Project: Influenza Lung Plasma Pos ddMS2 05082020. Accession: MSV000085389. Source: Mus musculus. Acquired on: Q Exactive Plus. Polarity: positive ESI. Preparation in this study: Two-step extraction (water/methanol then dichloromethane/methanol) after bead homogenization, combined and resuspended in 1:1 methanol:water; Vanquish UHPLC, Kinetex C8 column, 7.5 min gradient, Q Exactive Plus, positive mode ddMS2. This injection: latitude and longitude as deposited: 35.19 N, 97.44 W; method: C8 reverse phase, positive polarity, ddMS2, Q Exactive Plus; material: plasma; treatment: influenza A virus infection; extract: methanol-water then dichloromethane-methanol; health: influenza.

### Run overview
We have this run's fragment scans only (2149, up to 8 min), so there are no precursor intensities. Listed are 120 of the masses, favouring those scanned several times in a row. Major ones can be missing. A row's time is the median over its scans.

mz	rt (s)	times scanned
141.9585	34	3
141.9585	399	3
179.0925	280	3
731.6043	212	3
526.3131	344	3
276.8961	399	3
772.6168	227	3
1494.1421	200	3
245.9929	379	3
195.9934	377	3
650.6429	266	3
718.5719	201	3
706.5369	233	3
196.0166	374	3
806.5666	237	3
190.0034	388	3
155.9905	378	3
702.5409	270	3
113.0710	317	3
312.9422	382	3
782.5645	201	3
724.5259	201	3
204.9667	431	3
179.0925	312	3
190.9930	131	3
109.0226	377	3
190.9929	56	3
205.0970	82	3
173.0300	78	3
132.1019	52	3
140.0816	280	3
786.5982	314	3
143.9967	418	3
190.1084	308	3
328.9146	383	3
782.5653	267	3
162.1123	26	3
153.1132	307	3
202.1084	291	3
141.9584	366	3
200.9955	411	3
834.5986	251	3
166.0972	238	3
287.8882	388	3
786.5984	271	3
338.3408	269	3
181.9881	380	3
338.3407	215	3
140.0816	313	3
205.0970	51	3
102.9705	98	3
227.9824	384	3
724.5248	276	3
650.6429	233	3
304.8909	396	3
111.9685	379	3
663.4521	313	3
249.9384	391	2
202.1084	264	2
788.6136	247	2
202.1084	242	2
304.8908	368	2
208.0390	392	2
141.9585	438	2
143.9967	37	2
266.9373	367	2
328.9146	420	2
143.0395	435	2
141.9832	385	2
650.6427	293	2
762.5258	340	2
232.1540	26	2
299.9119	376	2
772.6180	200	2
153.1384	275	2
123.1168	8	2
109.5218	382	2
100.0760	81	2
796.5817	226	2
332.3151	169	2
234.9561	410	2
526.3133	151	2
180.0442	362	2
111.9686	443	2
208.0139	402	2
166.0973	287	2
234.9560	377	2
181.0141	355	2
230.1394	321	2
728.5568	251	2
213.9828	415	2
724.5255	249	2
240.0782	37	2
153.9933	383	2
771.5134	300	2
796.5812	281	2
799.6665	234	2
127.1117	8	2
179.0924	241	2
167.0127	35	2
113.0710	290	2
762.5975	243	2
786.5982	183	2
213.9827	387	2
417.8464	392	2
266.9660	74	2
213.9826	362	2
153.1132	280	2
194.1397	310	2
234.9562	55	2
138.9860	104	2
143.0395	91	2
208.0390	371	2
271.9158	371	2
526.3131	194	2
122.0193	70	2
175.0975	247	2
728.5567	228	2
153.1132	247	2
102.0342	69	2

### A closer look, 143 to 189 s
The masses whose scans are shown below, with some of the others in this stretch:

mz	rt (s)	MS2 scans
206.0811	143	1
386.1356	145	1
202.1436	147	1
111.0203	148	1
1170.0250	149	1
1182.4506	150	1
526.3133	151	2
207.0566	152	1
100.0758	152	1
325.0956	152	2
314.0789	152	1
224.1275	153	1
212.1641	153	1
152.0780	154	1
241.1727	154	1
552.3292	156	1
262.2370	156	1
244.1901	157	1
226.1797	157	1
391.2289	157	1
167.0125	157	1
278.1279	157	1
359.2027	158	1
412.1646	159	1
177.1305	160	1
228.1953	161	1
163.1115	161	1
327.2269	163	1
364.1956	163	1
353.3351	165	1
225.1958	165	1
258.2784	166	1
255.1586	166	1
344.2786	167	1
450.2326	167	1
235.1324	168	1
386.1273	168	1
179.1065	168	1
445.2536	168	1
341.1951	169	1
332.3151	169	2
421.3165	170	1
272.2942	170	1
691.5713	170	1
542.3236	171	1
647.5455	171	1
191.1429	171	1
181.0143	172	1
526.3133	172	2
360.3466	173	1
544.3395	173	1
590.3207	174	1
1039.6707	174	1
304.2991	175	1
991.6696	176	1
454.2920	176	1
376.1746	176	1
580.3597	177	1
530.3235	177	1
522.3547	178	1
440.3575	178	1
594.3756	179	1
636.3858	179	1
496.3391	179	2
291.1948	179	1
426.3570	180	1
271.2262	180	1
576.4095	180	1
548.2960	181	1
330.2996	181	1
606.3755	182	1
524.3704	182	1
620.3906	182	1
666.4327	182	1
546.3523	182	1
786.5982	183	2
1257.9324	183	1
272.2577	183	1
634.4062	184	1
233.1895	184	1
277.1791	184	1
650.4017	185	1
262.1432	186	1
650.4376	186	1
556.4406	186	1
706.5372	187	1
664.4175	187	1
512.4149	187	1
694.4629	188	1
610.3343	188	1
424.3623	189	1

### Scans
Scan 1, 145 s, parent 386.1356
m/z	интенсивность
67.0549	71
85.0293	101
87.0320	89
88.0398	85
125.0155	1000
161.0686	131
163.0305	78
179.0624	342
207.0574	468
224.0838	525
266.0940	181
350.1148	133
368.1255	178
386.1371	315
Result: Precursor loses C6H10O5 to 224.0838. By mass alone: 88.0398 C3H6NO2+, 85.0293 C4H5O2+, 67.0549 C5H7+.

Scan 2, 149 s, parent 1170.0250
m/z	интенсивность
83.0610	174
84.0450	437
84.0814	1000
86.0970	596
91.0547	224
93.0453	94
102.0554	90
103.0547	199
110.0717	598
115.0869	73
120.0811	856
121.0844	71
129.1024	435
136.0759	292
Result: By mass alone: 120.0811 C8H10N+, 115.0869 C5H11N2O+, 110.0717 C5H8N3+, 103.0547 C8H7+, 102.0554 C4H8NO2+, 93.0453 C5H5N2+, 91.0547 C7H7+, 86.0970 C5H12N+, 84.0814 C5H10N+, 84.0450 C4H6NO+, 83.0610 C4H7N2+.

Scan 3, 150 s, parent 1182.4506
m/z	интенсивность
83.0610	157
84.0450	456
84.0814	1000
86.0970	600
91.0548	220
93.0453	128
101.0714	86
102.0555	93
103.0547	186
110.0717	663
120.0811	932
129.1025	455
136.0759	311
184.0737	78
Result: By mass alone: 120.0811 C8H10N+, 110.0717 C5H8N3+, 103.0547 C8H7+, 102.0555 C4H8NO2+, 101.0714 C4H9N2O+, 93.0453 C5H5N2+, 91.0548 C7H7+, 86.0970 C5H12N+, 84.0814 C5H10N+, 84.0450 C4H6NO+, 83.0610 C4H7N2+.

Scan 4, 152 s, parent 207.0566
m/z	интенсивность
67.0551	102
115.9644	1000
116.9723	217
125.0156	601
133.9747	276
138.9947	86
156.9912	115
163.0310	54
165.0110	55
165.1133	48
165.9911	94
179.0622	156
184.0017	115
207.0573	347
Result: Ion formula C12H12ClO+; adduct and structure open. A better scan would help confirm this. Much of the strong signal is not assigned to this ion.

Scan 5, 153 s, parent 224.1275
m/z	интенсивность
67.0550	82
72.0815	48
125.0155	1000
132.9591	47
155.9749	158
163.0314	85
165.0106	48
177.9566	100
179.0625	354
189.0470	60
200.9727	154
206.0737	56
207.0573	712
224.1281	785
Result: Ion formula probably C12H18NO3+. This ion alone may not settle the call. Much of the strong signal is not assigned to this ion.

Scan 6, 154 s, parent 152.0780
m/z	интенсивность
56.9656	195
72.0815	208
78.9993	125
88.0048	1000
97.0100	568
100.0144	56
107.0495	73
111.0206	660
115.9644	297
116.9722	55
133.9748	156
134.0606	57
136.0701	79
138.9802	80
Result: Unknown.

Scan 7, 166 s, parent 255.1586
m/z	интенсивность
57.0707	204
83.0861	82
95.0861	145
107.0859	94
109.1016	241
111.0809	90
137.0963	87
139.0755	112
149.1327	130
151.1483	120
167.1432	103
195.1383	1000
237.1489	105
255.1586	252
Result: Ion formula C14H23O4+; adduct and structure open. (p = 0.99).
Peak assignments:
- 57.0707 = C4H9+ (loss of C10H14O4)
- 83.0861 = C6H11+ (loss of C8H12O4)
- 95.0861 = C7H11+ (loss of C7H12O4)
- 107.0859 = C8H11+ (loss of C6H12O4)
- 109.1016 = C8H13+ (loss of C6H10O4)
- 111.0809 = C7H11O+ (loss of C7H12O3)
- 137.0963 = C9H13O+ (loss of C5H10O3)
- 139.0755 = C8H11O2+ (loss of C6H12O2)
- 149.1327 = C11H17+ (loss of C3H6O4)
- 151.1483 = C11H19+ (loss of C3H4O4)
- 167.1432 = C11H19O+ (loss of C3H4O3)
- 195.1383 = C12H19O2+ (loss of C2H4O2)
- 237.1489 = C14H21O3+ (loss of H2O)
- 255.1586 = C14H23O4+ (precursor)

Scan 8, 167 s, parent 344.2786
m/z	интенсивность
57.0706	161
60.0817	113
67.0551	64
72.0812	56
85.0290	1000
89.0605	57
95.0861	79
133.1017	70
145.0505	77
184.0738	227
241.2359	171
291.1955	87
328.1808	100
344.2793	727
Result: Ion formula C19H38NO4+; adduct and structure open. (p = 1.00). Class: Fatty Acyls.
Peak assignments:
- 57.0706 = C4H9+
- 60.0817 = C3H10N+
- 67.0551 = C5H7+
- 72.0812 = C4H10N+
- 85.0290 = C4H5O2+
- 95.0861 = C7H11+
- 133.1017 = C10H13+
- 145.0505 = C6H9O4+ (loss of C13H29N)
- 344.2793 = C19H38NO4+ (precursor)

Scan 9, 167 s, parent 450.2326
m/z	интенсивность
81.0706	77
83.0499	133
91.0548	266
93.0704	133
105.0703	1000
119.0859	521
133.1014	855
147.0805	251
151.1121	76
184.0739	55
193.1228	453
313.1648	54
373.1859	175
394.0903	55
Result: C20H36NO10+; most likely C20H32O10 as [M+NH4]+. No structure assigned. (p = 0.94). Class: Carboxylic acids and derivatives.
Structure candidates for C20H32O10 [M+NH4]+, most likely first:
- 5,6,7,8-tetraacetyloxydodecanoic acid, CCCCC(OC(C)=O)C(OC(C)=O)C(OC(C)=O)C(CCCC(=O)O)OC(C)=O, p=8%
- CC(=O)OCCC(CC(CC(CC(C)OC(C)=O)OC(C)=O)OC(C)=O)OC(C)=O (in silico), p=4%
- none of these, p=88%
Peak assignments:
- 81.0706 = C6H9+
- 83.0499 = C5H7O+
- 91.0548 = C7H7+
- 93.0704 = C7H9+
- 105.0703 = C8H9+
- 119.0859 = C9H11+
- 133.1014 = C10H13+
- 147.0805 = C10H11O+
- 151.1121 = C10H15O+
- 193.1228 = C12H17O2+
- 313.1648 = C16H25O6+ (loss of C4H11NO4)
- 373.1859 = C18H29O8+ (loss of C2H7NO2)

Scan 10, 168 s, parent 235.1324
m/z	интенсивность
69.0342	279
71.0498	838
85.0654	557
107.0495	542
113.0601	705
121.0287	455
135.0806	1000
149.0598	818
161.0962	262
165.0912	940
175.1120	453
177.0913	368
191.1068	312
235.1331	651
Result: Ion formula C14H19O3+; adduct and structure open. (p = 1.00).
Peak assignments:
- 69.0342 = C4H5O+ (loss of C10H14O2)
- 71.0498 = C4H7O+ (loss of C10H12O2)
- 85.0654 = C5H9O+ (loss of C9H10O2)
- 107.0495 = C7H7O+ (loss of C7H12O2)
- 113.0601 = C6H9O2+ (loss of C8H10O)
- 121.0287 = C7H5O2+ (loss of C7H14O)
- 135.0806 = C9H11O+ (loss of C5H8O2)
- 149.0598 = C9H9O2+ (loss of C5H10O)
- 161.0962 = C11H13O+ (loss of C3H6O2)
- 165.0912 = C10H13O2+ (loss of C4H6O)
- 175.1120 = C12H15O+ (loss of C2H4O2)
- 177.0913 = C11H13O2+ (loss of C3H6O)
- 191.1068 = C12H15O2+ (loss of C2H4O)
- 235.1331 = C14H19O3+ (precursor)

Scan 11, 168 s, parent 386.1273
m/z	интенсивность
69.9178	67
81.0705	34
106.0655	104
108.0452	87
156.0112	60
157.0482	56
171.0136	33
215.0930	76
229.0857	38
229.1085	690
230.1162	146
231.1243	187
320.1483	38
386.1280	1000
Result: C18H20N5O3S+; most likely C18H19N5O3S as [M+H]+. No structure assigned. (p = 0.97).
Structure candidates for C18H19N5O3S [M+H]+, most likely first:
- COc1cc(NS(=O)(=O)c2ccc(N)cc2)nc(N(C)c2ccccc2)n1 (in silico), p=10%
- none of these, p=90%
Peak assignments:
- 81.0705 = C6H9+
- 106.0655 = C7H8N+
- 108.0452 = C6H6NO+
- 156.0112 = C6H6NO2S+
- 215.0930 = C11H11N4O+ (loss of C7H9NO2S)
- 229.1085 = C12H13N4O+ (loss of C6H7NO2S)
- 230.1162 = C12H14N4O+•
- 231.1243 = C12H15N4O+ (loss of C6H5NO2S)
- 386.1280 = C18H20N5O3S+ (precursor)

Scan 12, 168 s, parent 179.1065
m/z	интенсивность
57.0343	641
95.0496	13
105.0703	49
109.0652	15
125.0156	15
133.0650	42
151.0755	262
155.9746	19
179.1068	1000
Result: Ion formula C11H15O2+; adduct and structure open. (p = 1.00).
Peak assignments:
- 57.0343 = C3H5O+ (loss of C8H10O)
- 105.0703 = C8H9+ (loss of C3H6O2)
- 133.0650 = C9H9O+ (loss of C2H6O)
- 151.0755 = C9H11O2+ (loss of C2H4)
- 179.1068 = C11H15O2+ (precursor)

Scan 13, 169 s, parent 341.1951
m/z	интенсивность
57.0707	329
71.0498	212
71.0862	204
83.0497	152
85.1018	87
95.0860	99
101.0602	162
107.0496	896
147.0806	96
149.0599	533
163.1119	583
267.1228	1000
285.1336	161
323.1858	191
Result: Ion formula C18H29O6+; adduct and structure open. (p = 0.93). Class: Benzene and substituted derivatives.
Peak assignments:
- 57.0707 = C4H9+
- 71.0498 = C4H7O+
- 71.0862 = C5H11+
- 83.0497 = C5H7O+
- 85.1018 = C6H13+
- 95.0860 = C7H11+
- 101.0602 = C5H9O2+
- 107.0496 = C7H7O+
- 147.0806 = C10H11O+ (loss of C8H18O5)
- 149.0599 = C9H9O2+ (loss of C9H20O4)
- 163.1119 = C11H15O+ (loss of C7H14O5)
- 267.1228 = C14H19O5+ (loss of C4H10O)
- 285.1336 = C14H21O6+ (loss of C4H8)
- 323.1858 = C18H27O5+ (loss of H2O)

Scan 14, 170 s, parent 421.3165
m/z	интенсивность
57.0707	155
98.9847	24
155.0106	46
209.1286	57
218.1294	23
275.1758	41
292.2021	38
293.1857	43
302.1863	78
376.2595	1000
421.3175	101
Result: Ion formula probably C23H41N4O3+. (p = 0.67).
Peak assignments:
- 57.0707 = C4H9+
- 209.1286 = C11H17N2O2+
- 275.1758 = C16H23N2O2+ (loss of C7H18N2O)
- 376.2595 = C21H34N3O3+ (loss of C2H7N)
- 421.3175 = C23H41N4O3+ (precursor)

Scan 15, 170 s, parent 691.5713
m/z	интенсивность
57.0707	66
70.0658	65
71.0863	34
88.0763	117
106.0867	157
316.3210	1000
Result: Candidate ion formulas, none certain: C38H80N2O6P+ 0.22. By mass alone: 106.0867 C4H12NO2+, 88.0763 C4H10NO+, 70.0658 C4H8N+, 57.0707 C4H9+.

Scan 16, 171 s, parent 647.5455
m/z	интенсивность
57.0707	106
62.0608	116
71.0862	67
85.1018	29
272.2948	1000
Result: By mass alone: 71.0862 C5H11+, 62.0608 C2H8NO+, 57.0707 C4H9+.

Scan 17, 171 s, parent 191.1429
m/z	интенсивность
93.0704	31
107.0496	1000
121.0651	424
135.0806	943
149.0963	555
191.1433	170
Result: Ion formula C13H19O+; adduct and structure open. (p = 1.00).
Peak assignments:
- 107.0496 = C7H7O+ (loss of C6H12)
- 121.0651 = C8H9O+ (loss of C5H10)
- 135.0806 = C9H11O+ (loss of C4H8)
- 149.0963 = C10H13O+ (loss of C3H6)
- 191.1433 = C13H19O+ (precursor)

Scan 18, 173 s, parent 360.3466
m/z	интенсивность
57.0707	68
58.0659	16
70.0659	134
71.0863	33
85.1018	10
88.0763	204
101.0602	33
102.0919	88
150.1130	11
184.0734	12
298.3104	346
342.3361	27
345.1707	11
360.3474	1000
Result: C21H46NO3+; most likely C21H45NO3 as [M+H]+. No structure assigned. (p = 0.98). Class: Organonitrogen compounds.
Structure candidates for C21H45NO3 [M+H]+, most likely first:
- CCCCCCCCCCCCCCCN(CCO)CCOCCO (in silico), p=22%
- none of these, p=78%
Peak assignments:
- 57.0707 = C4H9+
- 58.0659 = C3H8N+
- 70.0659 = C4H8N+
- 71.0863 = C5H11+
- 88.0763 = C4H10NO+
- 101.0602 = C5H9O2+
- 102.0919 = C5H12NO+
- 298.3104 = C19H40NO+ (loss of C2H6O2)
- 360.3474 = C21H46NO3+ (precursor)

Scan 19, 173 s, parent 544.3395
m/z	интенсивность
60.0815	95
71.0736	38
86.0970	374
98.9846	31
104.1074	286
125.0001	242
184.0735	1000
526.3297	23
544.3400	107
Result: Level 3: LPC 20:4 | C28H50NO7P | [M+H]+.
Peak assignments:
- 60.0815 = C3H10N+
- 86.0970 = C5H12N+
- 104.1074 = C5H14NO+
- 125.0001 = C2H6O4P+
- 184.0735 = C5H15NO4P+
- 544.3400 = C28H51NO7P+ (precursor)

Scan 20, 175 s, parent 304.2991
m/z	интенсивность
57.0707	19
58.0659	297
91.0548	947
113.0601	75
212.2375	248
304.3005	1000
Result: [M]+ of C21H38N: Benzododecinium, CCCCCCCCCCCC[N+](C)(C)Cc1ccccc1, or an isomer much like it. (p = 0.96). Class: Benzene and substituted derivatives.
Structure candidates for C21H38N [M]+, most likely first:
- Benzododecinium, CCCCCCCCCCCC[N+](C)(C)Cc1ccccc1, p=48%
- none of these, p=52%
Peak assignments:
- 58.0659 = C3H8N+
- 91.0548 = C7H7+
- 212.2375 = C14H30N+ (loss of C7H8)
- 304.3005 = C21H38N+ (precursor)

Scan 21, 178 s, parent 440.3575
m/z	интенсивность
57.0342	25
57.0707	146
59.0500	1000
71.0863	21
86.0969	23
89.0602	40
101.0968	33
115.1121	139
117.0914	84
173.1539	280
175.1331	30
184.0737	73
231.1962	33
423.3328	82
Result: C22H50NO7+; most likely C22H46O7 as [M+NH4]+. No structure assigned. (p = 0.94). Class: Organooxygen compounds.
Structure candidates for C22H46O7 [M+NH4]+, most likely first:
- CCCCOCC(C)OCC(C)OCC(C)OCC(C)OCC(C)OCC(C)O, p=29%
- CCCCOC(C)COC(C)COC(C)COC(C)COC(C)COC(C)CO, p=18%
- CC(C)COC(C)COC(C)COC(C)COC(C)COC(C)COC(C)CO, p=4%
- none of these, p=49%
Peak assignments:
- 57.0707 = C4H9+
- 59.0500 = C3H7O+
- 89.0602 = C4H9O2+
- 115.1121 = C7H15O+
- 117.0914 = C6H13O2+
- 173.1539 = C10H21O2+
- 423.3328 = C22H47O7+ (loss of NH3)

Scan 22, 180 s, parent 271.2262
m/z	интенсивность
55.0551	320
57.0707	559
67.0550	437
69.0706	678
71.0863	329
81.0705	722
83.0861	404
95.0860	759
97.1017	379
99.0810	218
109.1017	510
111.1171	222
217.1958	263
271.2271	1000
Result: Level 3: related to FA 16:1, with +O (+15.9949 Da). Ion C16H31O3+, neutral C16H30O3. Likely change: an extra oxygen (hydroxylated or oxidized form). Treat the relationship as a lead only.
Peak assignments:
- 55.0551 = C4H7+
- 57.0707 = C4H9+
- 67.0550 = C5H7+
- 69.0706 = C5H9+
- 71.0863 = C5H11+
- 81.0705 = C6H9+ (loss of C10H22O3)
- 83.0861 = C6H11+ (loss of C10H20O3)
- 95.0860 = C7H11+ (loss of C9H20O3)
- 97.1017 = C7H13+ (loss of C9H18O3)
- 99.0810 = C6H11O+ (loss of C10H20O2)
- 109.1017 = C8H13+ (loss of C8H18O3)
- 111.1171 = C8H15+ (loss of C8H16O3)
- 271.2271 = C16H31O3+ (precursor)

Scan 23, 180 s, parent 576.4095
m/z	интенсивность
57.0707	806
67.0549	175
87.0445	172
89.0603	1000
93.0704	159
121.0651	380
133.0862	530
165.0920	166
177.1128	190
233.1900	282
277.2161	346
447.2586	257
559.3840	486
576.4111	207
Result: Ion formula C30H58NO9+; adduct and structure open. (p = 0.98). Class: Benzene and substituted derivatives.
Peak assignments:
- 57.0707 = C4H9+
- 67.0549 = C5H7+
- 87.0445 = C4H7O2+
- 89.0603 = C4H9O2+
- 93.0704 = C7H9+
- 121.0651 = C8H9O+
- 133.0862 = C6H13O3+
- 165.0920 = C10H13O2+
- 177.1128 = C8H17O4+
- 233.1900 = C16H25O+
- 559.3840 = C30H55O9+ (loss of NH3)
- 576.4111 = C30H58NO9+ (precursor)

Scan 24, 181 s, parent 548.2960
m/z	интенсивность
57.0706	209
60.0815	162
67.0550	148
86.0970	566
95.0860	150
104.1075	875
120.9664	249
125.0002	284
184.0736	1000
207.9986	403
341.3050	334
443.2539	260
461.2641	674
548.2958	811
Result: Ion formula C24H48NNaO9P+; adduct and structure open. (p = 0.93). Class: Glycerophospholipids.
Peak assignments:
- 57.0706 = C4H9+
- 60.0815 = C3H10N+
- 67.0550 = C5H7+
- 86.0970 = C5H12N+
- 95.0860 = C7H11+
- 104.1075 = C5H14NO+
- 207.9986 = C3H8NNaO6P+
- 341.3050 = C21H41O3+
- 443.2539 = C21H41NaO6P+ (loss of C3H7NO3)
- 548.2958 = C24H48NNaO9P+ (precursor)

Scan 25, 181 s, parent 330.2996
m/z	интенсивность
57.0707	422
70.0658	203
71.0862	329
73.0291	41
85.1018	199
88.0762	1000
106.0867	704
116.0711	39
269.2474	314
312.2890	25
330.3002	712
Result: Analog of Lauryl diethanolamide (CCCCCCCCCCCC(=O)N(CCO)CCO); mass difference +42.0470, +C3H6. Ion C19H40NO3+, neutral C19H39NO3. Most simply C3H6 more (longer chain), position undetermined. Treat the relationship as a lead only.
Peak assignments:
- 57.0707 = C4H9+
- 70.0658 = C4H8N+
- 71.0862 = C5H11+
- 73.0291 = C3H5O2+
- 85.1018 = C6H13+
- 88.0762 = C4H10NO+
- 106.0867 = C4H12NO2+
- 269.2474 = C17H33O2+ (loss of C2H7NO)
- 330.3002 = C19H40NO3+ (precursor)

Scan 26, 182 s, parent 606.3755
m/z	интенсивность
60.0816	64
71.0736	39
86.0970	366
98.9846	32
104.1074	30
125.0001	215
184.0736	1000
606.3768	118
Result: A weak lead: PC 22:2;O, C30H56NO9P, [M+H]+. (p = 0.56).
Peak assignments:
- 60.0816 = C3H10N+
- 86.0970 = C5H12N+
- 125.0001 = C2H6O4P+
- 184.0736 = C5H15NO4P+
- 606.3768 = C30H57NO9P+ (precursor)

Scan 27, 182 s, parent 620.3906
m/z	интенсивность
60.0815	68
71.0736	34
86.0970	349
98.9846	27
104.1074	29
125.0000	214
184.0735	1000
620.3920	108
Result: Ion formula C31H59NO9P+; adduct and structure open. (p = 0.99). Class: Glycerophospholipids.
Peak assignments:
- 60.0815 = C3H10N+
- 86.0970 = C5H12N+
- 125.0000 = C2H6O4P+
- 184.0735 = C5H15NO4P+
- 620.3920 = C31H59NO9P+ (precursor)

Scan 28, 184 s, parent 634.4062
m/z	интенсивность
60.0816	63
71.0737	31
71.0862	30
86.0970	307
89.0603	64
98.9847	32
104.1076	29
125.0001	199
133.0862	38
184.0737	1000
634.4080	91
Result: A weak lead: PC 24:2;O, C32H60NO9P, [M+H]+. (p = 0.95).
Peak assignments:
- 60.0816 = C3H10N+
- 86.0970 = C5H12N+
- 125.0001 = C2H6O4P+
- 184.0737 = C5H15NO4P+
- 634.4080 = C32H61NO9P+ (precursor)

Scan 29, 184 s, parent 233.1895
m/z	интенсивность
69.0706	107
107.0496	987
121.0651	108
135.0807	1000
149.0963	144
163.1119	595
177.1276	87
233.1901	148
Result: Ion formula C16H25O+; adduct and structure open. (p = 1.00).
Peak assignments:
- 69.0706 = C5H9+ (loss of C11H16O)
- 107.0496 = C7H7O+ (loss of C9H18)
- 121.0651 = C8H9O+ (loss of C8H16)
- 135.0807 = C9H11O+ (loss of C7H14)
- 149.0963 = C10H13O+ (loss of C6H12)
- 163.1119 = C11H15O+ (loss of C5H10)
- 177.1276 = C12H17O+ (loss of C4H8)
- 233.1901 = C16H25O+ (precursor)

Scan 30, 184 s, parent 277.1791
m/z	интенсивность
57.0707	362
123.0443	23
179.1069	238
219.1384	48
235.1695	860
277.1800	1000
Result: Ion formula C17H25O3+; adduct and structure open. (p = 0.99).
Peak assignments:
- 57.0707 = C4H9+
- 179.1069 = C11H15O2+ (loss of C6H10O)
- 219.1384 = C14H19O2+ (loss of C3H6O)
- 235.1695 = C15H23O2+ (loss of C2H2O)
- 277.1800 = C17H25O3+ (precursor)

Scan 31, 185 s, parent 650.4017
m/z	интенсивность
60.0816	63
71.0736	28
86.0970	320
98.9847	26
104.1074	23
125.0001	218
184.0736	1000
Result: [M]+ of PC 24:2;O2, C32H61NO10P. (p = 0.95).
Peak assignments:
- 60.0816 = C3H10N+
- 86.0970 = C5H12N+
- 125.0001 = C2H6O4P+
- 184.0736 = C5H15NO4P+

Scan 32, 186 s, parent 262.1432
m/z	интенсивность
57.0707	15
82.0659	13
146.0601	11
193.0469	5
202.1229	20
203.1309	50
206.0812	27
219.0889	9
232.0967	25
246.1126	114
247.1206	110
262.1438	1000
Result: C15H20NO3+; most likely C15H19NO3 as [M+H]+. No structure assigned. (p = 0.96). Class: Benzoxazoles.
Peak assignments:
- 57.0707 = C4H9+
- 82.0659 = C5H8N+ (loss of C10H12O3)
- 146.0601 = C9H8NO+ (loss of C6H12O2)
- 202.1229 = C13H16NO+ (loss of C2H4O2)
- 203.1309 = C13H17NO+•
- 206.0812 = C11H12NO3+ (loss of C4H8)
- 246.1126 = C14H16NO3+ (loss of CH4)
- 247.1206 = C14H17NO3+•
- 262.1438 = C15H20NO3+ (precursor)

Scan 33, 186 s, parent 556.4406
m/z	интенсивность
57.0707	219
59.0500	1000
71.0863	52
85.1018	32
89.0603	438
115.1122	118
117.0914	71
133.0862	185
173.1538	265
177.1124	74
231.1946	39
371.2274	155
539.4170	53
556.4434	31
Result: C28H62NO9+; most likely C28H58O9 as [M+NH4]+. No structure assigned. (p = 0.97). Class: Organooxygen compounds.
Structure candidates for C28H58O9 [M+NH4]+, most likely first:
- CCCCOCC(C)OCC(C)OCC(C)OCC(C)OCC(C)OCC(C)OCC(C)OCC(C)O, p=49%
- CCCCOC(C)COC(C)COC(C)COC(C)COC(C)COC(C)COC(C)COC(C)CO, p=8%
- none of these, p=43%
Peak assignments:
- 57.0707 = C4H9+
- 59.0500 = C3H7O+
- 71.0863 = C5H11+
- 89.0603 = C4H9O2+
- 115.1122 = C7H15O+
- 117.0914 = C6H13O2+
- 133.0862 = C6H13O3+
- 173.1538 = C10H21O2+
- 177.1124 = C8H17O4+
- 539.4170 = C28H59O9+ (loss of NH3)
- 556.4434 = C28H62NO9+ (precursor)

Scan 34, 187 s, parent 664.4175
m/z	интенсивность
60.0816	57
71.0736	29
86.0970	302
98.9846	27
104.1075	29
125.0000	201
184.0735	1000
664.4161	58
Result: Ion formula probably C33H63NO10P+.
Peak assignments:
- 60.0816 = C3H10N+
- 86.0970 = C5H12N+
- 125.0000 = C2H6O4P+
- 184.0735 = C5H15NO4P+
- 664.4161 = C33H63NO10P+ (precursor)

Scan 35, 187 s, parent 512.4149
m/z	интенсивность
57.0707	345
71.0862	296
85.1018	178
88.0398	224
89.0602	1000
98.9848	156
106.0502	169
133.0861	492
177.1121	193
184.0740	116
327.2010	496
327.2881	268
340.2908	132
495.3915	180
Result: Ion formula C26H58NO8+; adduct and structure open. (p = 0.99). Class: Organooxygen compounds.
Peak assignments:
- 57.0707 = C4H9+
- 71.0862 = C5H11+
- 85.1018 = C6H13+
- 89.0602 = C4H9O2+
- 133.0861 = C6H13O3+
- 177.1121 = C8H17O4+
- 495.3915 = C26H55O8+ (loss of NH3)

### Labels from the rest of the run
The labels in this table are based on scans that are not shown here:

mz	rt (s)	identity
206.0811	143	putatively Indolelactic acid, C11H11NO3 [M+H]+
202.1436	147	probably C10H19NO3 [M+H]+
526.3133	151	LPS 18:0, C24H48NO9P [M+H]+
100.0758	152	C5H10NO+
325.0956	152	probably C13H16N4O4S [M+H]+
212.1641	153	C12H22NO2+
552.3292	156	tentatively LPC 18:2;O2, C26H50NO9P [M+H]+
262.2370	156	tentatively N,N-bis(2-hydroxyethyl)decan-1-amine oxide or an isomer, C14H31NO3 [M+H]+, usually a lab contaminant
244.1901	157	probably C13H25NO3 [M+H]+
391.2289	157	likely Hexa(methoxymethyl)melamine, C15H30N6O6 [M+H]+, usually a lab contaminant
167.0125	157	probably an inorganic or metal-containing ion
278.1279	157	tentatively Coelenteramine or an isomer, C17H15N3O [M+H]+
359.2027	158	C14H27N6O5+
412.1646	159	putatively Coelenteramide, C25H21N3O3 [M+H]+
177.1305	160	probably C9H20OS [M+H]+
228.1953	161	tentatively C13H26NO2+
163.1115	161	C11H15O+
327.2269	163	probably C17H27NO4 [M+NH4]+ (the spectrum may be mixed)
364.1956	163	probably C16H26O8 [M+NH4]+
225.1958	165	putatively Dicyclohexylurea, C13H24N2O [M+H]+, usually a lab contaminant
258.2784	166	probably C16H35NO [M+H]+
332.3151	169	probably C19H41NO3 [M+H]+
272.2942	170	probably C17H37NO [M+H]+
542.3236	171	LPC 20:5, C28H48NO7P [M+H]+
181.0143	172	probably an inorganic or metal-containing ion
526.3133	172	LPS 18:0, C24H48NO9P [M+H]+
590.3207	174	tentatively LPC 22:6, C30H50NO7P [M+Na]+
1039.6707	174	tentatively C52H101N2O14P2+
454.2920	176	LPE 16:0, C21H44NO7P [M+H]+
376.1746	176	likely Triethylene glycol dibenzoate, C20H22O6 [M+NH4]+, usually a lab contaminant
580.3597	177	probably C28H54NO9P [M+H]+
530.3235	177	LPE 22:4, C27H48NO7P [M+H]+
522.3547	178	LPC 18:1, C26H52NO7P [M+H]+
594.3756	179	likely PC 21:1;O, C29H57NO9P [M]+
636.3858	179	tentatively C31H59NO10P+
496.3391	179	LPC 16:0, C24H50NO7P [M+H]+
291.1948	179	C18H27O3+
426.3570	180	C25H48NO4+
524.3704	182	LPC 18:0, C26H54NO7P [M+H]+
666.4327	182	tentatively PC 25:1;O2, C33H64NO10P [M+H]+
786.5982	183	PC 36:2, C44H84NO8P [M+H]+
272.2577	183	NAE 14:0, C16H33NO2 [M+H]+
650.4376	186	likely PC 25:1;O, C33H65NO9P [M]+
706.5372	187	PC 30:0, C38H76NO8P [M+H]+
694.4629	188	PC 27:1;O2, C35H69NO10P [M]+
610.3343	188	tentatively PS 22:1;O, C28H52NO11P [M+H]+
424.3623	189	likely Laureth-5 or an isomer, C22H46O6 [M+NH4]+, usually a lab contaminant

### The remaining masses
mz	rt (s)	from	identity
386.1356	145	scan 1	unknown
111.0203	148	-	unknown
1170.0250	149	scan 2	unknown
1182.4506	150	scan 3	unknown
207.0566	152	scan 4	probably C12H12ClO+ (the spectrum may be mixed)
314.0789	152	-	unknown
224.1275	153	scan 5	tentatively C12H18NO3+ (the spectrum may be mixed)
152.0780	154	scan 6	unknown
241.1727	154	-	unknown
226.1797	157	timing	probably [M+H-H2O]+ of the molecule that gives 244.1901 (C13H25NO3)
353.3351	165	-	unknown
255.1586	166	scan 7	C14H23O4+
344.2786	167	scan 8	C19H38NO4+
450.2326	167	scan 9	probably C20H32O10 [M+NH4]+
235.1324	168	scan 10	C14H19O3+
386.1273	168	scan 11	probably C18H19N5O3S [M+H]+
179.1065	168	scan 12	C11H15O2+
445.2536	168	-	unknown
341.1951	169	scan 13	C18H29O6+
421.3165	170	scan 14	tentatively C23H41N4O3+
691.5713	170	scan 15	unknown
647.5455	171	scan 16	unknown
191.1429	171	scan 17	C13H19O+
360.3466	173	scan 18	probably C21H45NO3 [M+H]+
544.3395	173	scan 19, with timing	LPC 20:4, C28H50NO7P [M+H]+, though it may just be [M+H-2H2O]+ of the molecule that gives 580.3597 (C28H54NO9P)
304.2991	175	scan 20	Benzododecinium or an isomer, C21H38N [M]+, usually a lab contaminant
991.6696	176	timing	probably [2M+H]+ of the molecule that gives 496.3391 (LPC 16:0)
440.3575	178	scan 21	probably C22H46O7 [M+NH4]+
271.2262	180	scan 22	C16H31O3+
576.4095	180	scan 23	C30H58NO9+
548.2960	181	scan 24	C24H48NNaO9P+
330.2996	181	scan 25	C19H40NO3+
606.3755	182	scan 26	tentatively PC 22:2;O, C30H56NO9P [M+H]+
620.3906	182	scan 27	C31H59NO9P+
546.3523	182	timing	probably [M+Na]+ of the molecule that gives 524.3704 (LPC 18:0)
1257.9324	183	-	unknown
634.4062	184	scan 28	tentatively PC 24:2;O, C32H60NO9P [M+H]+
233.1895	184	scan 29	C16H25O+
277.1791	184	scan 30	C17H25O3+
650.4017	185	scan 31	PC 24:2;O2, C32H61NO10P [M]+
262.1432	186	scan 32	probably C15H19NO3 [M+H]+
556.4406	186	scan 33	probably C28H58O9 [M+NH4]+
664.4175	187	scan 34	tentatively C33H63NO10P+
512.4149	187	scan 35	C26H58NO8+

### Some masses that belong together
- At 157 s, 2 masses probably come from one molecule, C13H25NO3: 244.1901 [M+H]+ and 226.1797 [M+H-H2O]+.
- At 179 s, 2 masses probably come from one molecule, LPC 16:0 (C24H50NO7P): 496.3391 [M+H]+ and 991.6696 [2M+H]+.
- At 182 s, 2 masses probably come from one molecule, LPC 18:0 (C26H54NO7P): 524.3704 [M+H]+ and 546.3523 [M+Na]+.